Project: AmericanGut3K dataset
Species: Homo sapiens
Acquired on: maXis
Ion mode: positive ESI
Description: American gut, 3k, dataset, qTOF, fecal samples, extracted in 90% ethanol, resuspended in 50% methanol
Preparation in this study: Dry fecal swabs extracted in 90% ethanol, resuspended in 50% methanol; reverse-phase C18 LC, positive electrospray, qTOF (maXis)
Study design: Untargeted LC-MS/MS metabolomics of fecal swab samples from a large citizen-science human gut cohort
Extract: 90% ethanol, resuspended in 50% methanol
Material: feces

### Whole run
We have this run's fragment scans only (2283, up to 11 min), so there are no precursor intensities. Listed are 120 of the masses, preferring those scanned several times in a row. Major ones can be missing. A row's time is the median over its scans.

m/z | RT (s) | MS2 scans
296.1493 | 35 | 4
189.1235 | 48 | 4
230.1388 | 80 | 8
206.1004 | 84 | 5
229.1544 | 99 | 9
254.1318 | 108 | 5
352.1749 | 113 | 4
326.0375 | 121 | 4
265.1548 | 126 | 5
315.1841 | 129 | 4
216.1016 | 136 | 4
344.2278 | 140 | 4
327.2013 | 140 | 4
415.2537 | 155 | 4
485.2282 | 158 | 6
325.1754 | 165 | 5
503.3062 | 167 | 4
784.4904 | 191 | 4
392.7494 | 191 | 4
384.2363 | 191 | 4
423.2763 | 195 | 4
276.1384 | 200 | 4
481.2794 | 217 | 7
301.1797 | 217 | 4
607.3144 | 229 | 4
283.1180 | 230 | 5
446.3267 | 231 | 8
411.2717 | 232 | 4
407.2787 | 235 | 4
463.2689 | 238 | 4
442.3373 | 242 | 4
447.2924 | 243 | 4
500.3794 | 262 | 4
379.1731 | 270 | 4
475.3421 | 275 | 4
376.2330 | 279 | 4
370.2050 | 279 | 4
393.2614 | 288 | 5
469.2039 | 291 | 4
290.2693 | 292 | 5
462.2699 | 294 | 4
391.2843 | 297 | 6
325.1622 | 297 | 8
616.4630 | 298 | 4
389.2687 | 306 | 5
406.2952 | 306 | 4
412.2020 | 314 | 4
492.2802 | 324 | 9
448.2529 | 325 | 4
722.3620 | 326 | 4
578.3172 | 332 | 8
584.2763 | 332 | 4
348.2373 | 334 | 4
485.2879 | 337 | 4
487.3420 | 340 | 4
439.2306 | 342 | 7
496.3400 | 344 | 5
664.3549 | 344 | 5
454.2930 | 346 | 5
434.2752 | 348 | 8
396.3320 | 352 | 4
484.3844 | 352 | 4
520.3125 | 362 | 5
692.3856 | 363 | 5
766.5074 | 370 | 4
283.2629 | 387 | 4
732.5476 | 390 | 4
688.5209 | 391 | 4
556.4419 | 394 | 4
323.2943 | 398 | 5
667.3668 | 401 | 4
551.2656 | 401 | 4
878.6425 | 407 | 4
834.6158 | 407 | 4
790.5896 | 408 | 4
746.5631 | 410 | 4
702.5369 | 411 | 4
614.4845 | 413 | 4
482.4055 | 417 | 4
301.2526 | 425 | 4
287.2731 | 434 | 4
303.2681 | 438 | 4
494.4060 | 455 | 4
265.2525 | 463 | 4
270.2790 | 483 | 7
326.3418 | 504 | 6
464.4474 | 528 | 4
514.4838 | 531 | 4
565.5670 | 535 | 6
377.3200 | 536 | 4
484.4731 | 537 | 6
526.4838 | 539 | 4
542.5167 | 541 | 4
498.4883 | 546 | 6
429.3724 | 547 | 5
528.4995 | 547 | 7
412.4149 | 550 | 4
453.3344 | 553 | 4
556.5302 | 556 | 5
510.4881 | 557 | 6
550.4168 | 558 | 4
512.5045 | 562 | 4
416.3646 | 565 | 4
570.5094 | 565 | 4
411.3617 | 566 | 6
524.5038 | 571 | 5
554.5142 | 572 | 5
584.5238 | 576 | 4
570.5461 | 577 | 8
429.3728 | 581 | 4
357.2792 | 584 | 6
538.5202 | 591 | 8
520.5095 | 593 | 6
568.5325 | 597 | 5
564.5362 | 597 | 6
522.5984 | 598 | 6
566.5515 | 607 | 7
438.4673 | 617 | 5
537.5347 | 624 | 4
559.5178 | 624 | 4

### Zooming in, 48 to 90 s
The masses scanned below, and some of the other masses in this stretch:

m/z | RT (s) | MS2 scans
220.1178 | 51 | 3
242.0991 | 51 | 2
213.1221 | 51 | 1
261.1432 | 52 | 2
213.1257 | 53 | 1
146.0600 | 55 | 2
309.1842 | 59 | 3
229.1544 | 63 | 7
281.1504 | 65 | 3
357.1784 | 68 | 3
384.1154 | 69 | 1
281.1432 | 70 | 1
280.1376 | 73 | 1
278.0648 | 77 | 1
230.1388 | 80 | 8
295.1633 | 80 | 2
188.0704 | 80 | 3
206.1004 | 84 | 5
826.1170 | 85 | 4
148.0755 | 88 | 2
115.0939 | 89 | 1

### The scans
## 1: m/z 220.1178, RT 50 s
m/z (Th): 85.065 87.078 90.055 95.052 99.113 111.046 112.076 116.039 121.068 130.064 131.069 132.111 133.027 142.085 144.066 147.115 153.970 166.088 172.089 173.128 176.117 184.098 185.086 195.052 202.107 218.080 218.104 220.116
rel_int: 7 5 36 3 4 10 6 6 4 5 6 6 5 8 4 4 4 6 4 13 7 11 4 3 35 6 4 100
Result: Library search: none. No confident formula. Neutral losses: H2O to 202.107, 2 H2O to 184.098. By mass alone: 90.055 C3H8NO2+.

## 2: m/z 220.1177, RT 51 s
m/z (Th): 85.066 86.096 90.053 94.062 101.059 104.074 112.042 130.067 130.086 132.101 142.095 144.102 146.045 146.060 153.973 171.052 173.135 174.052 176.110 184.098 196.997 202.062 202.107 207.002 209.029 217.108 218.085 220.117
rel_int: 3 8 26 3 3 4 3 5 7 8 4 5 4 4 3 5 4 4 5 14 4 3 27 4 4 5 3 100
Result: [M+H]+ of C9H17NO5; best candidate, uncertain: pantothenic acid, CC(C)(CO)C(O)C(=O)NCCC(=O)O.

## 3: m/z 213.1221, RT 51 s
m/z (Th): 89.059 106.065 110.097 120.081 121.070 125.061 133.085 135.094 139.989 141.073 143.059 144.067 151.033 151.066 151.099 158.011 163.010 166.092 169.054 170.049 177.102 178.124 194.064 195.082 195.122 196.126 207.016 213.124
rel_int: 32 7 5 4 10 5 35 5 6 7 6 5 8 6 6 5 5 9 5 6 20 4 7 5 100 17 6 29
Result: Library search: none. No confident formula. By mass alone: 106.065 C7H8N+, 89.059 C4H9O2+. Often a marker: 89.059 (polyethylene glycol unit); isomers are possible.

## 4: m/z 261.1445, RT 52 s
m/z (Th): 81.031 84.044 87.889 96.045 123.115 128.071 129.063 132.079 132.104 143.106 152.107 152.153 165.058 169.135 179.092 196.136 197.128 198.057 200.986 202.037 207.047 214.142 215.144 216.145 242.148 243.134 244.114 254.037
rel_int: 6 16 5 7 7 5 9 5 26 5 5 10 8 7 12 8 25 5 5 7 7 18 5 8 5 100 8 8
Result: Tentatively gamma-Glutamylleucine, CC(C)CC(NC(=O)CCC(N)C(=O)O)C(=O)O or a related isomer (C11H20N2O5, [M+H]+). Confidence 0.58.
Candidates for C11H20N2O5 [M+H]+, with the chance of each: gamma-Glutamylleucine, CC(C)CC(NC(=O)CCC(N)C(=O)O)C(=O)O 0.43; something else 0.57
Peaks: 84.044 C4H6NO+; 128.071 C6H10NO2+; 143.106 C8H15O2+; 152.107 C9H14NO+; 197.128 C10H17N2O2+ loss of CH2O2 + H2O; 243.134 C11H19N2O4+ loss of H2O

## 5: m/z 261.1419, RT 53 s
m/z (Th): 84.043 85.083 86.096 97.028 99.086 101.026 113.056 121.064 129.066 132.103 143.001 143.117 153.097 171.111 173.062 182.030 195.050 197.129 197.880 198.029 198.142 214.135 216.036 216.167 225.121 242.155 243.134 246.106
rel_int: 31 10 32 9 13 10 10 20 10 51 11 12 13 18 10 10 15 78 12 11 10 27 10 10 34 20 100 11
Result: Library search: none. No confident formula. Neutral losses: 2 H2O to 225.121.

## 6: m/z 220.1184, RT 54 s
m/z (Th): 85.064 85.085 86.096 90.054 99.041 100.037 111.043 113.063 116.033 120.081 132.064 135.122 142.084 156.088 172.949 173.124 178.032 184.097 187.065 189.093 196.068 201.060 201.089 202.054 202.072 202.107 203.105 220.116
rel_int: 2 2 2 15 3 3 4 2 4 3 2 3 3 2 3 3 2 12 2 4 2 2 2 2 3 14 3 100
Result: [M+H]+ of C9H17NO5; best candidate, uncertain: pantothenic acid, CC(C)(CO)C(O)C(=O)NCCC(=O)O.

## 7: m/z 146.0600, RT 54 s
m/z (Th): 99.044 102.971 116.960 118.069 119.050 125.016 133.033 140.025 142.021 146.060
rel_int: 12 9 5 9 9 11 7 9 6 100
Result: Ion formula probably C9H8NO+.

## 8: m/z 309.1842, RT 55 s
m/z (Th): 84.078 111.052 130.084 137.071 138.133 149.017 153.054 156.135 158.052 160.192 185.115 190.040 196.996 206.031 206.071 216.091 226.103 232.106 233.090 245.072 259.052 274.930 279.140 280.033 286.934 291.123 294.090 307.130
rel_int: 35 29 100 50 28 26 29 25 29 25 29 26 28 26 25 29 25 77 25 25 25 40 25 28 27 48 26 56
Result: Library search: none. No confident formula.

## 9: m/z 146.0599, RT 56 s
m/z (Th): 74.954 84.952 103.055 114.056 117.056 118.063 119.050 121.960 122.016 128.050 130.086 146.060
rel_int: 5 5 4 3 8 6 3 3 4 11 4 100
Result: Ion formula C9H8NO+; adduct and structure open.

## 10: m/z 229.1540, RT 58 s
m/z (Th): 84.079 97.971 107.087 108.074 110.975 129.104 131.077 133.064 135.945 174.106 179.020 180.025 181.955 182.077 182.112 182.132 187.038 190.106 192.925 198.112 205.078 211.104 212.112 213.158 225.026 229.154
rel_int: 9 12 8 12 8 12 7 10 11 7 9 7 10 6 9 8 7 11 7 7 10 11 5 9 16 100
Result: Ion formula probably C11H21N2O3+. A better scan would help confirm this.

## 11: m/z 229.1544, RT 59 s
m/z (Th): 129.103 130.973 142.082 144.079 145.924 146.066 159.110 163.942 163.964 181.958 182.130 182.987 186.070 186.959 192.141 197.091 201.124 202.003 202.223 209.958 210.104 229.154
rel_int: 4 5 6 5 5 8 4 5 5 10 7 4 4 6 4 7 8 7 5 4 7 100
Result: Ion formula probably C11H21N2O3+. A better scan would help confirm this.

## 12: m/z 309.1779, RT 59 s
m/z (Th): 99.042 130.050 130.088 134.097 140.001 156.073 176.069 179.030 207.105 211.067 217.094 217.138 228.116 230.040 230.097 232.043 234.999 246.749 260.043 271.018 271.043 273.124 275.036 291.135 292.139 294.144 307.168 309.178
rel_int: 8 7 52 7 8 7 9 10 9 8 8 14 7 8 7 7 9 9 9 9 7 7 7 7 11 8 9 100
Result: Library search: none. No confident formula. By mass alone: 130.050 C5H8NO3+.

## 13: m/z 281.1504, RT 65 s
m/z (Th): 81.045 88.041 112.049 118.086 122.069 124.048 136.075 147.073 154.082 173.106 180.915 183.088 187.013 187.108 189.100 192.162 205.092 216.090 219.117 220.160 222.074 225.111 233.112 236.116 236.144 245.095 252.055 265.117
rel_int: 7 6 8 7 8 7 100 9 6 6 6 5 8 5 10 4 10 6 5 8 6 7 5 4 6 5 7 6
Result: C14H21N2O4+; most likely C14H20N2O4 as [M+H]+. No structure assigned. A better scan would help confirm this. Confidence 0.78.
Peaks: 81.045 C4H5N2+; 118.086 C5H12NO2+; 136.075 C8H10NO+; 173.106 C11H13N2+; 187.108 C8H15N2O3+ loss of C6H6O; 225.111 C12H17O4+ loss of C2H4N2; 265.117 C13H17N2O4+ loss of CH4

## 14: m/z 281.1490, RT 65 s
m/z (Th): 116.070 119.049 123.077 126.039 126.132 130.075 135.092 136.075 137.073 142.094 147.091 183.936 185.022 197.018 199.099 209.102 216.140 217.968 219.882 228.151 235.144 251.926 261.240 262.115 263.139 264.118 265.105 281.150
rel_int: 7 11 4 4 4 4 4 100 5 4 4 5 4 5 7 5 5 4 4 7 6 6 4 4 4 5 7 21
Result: C14H21N2O4+; most likely C14H20N2O4 as [M+H]+. No structure assigned. Confidence 0.96.
Peaks: 116.070 C5H10NO2+; 119.049 C8H7O+; 135.092 C8H11N2+; 136.075 C8H10NO+; 147.091 C9H11N2+; 235.144 C13H19N2O2+ loss of CH2O2; 281.150 C14H21N2O4+ precursor

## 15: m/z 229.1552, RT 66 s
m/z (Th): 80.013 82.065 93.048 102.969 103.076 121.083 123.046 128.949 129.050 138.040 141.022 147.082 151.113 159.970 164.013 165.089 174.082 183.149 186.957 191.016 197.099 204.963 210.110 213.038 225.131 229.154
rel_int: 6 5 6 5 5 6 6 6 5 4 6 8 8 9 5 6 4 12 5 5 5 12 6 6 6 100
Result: Ion formula probably C11H21N2O3+. A better scan would help confirm this.

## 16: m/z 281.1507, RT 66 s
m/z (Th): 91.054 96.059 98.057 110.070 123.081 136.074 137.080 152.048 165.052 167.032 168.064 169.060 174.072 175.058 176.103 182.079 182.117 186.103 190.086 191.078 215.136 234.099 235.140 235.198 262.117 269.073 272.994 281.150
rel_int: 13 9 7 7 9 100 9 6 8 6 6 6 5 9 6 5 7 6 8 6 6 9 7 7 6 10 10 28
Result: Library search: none. No confident formula. By mass alone: 123.081 C8H11O+, 91.054 C7H7+.

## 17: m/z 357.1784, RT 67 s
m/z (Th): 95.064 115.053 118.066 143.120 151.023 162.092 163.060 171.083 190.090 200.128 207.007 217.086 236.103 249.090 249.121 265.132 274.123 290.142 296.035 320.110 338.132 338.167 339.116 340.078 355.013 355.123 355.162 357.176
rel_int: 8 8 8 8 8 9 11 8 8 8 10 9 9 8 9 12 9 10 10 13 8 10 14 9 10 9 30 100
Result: Ion formula probably C18H26N2NaO4+.

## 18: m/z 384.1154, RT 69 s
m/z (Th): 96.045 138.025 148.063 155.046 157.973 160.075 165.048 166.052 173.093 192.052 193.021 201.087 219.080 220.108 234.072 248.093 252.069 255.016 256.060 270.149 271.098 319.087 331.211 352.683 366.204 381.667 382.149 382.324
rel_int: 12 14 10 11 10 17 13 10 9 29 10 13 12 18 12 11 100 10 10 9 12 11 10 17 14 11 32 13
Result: Ion formula probably C14H18N5O8+. A better scan would help confirm this.

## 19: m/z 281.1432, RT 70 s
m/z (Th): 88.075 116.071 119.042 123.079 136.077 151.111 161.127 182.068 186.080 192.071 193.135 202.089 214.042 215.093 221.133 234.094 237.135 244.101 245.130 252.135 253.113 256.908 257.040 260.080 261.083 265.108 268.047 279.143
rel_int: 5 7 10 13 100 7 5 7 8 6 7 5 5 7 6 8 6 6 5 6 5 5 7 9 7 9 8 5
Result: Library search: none. No confident formula. By mass alone: 88.075 C4H10NO+.

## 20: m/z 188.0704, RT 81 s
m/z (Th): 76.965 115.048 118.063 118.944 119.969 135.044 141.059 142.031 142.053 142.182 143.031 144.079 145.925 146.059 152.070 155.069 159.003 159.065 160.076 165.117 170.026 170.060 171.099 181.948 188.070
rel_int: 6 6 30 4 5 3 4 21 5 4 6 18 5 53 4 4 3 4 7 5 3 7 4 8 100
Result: Ion formula C11H10NO2+; adduct and structure open.

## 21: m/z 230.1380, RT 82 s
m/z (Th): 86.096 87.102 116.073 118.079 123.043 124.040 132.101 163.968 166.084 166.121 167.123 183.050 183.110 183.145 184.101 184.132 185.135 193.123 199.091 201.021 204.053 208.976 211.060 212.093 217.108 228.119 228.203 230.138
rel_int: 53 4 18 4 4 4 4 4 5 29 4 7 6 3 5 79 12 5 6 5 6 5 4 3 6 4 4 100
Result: Ion formula C11H20NO4+; adduct and structure open. A better scan would help confirm this.

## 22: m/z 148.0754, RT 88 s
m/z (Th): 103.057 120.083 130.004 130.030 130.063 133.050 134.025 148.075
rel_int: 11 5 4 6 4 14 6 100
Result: Ion formula C9H10NO+; adduct and structure open. A better scan would help confirm this.

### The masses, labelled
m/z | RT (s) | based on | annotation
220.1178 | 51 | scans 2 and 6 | tentatively pantothenic acid, C9H17NO5 [M+H]+
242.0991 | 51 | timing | probably [M+Na]+ of the molecule that gives 220.1178 (tentatively pantothenic acid)
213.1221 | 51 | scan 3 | unlabelled
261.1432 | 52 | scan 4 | tentatively gamma-Glutamylleucine or an isomer, C11H20N2O5 [M+H]+
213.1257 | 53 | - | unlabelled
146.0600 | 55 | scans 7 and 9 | tentatively C9H8NO+
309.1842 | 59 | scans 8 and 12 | unlabelled
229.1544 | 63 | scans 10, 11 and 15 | tentatively C11H21N2O3+
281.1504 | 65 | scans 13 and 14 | probably C14H20N2O4 [M+H]+
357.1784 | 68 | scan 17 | tentatively C18H26N2NaO4+
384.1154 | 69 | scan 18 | tentatively C14H18N5O8+
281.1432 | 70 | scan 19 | unlabelled
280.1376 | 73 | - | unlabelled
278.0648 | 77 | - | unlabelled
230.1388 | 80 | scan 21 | probably C11H20NO4+
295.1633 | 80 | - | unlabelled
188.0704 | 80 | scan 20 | probably C11H10NO2+
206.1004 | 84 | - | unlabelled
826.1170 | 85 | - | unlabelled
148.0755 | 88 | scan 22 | probably C9H10NO+
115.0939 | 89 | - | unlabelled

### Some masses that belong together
- At 51 s, 2 masses probably come from one molecule, tentatively pantothenic acid (C9H17NO5): 220.1178 [M+H]+ and 242.0991 [M+Na]+.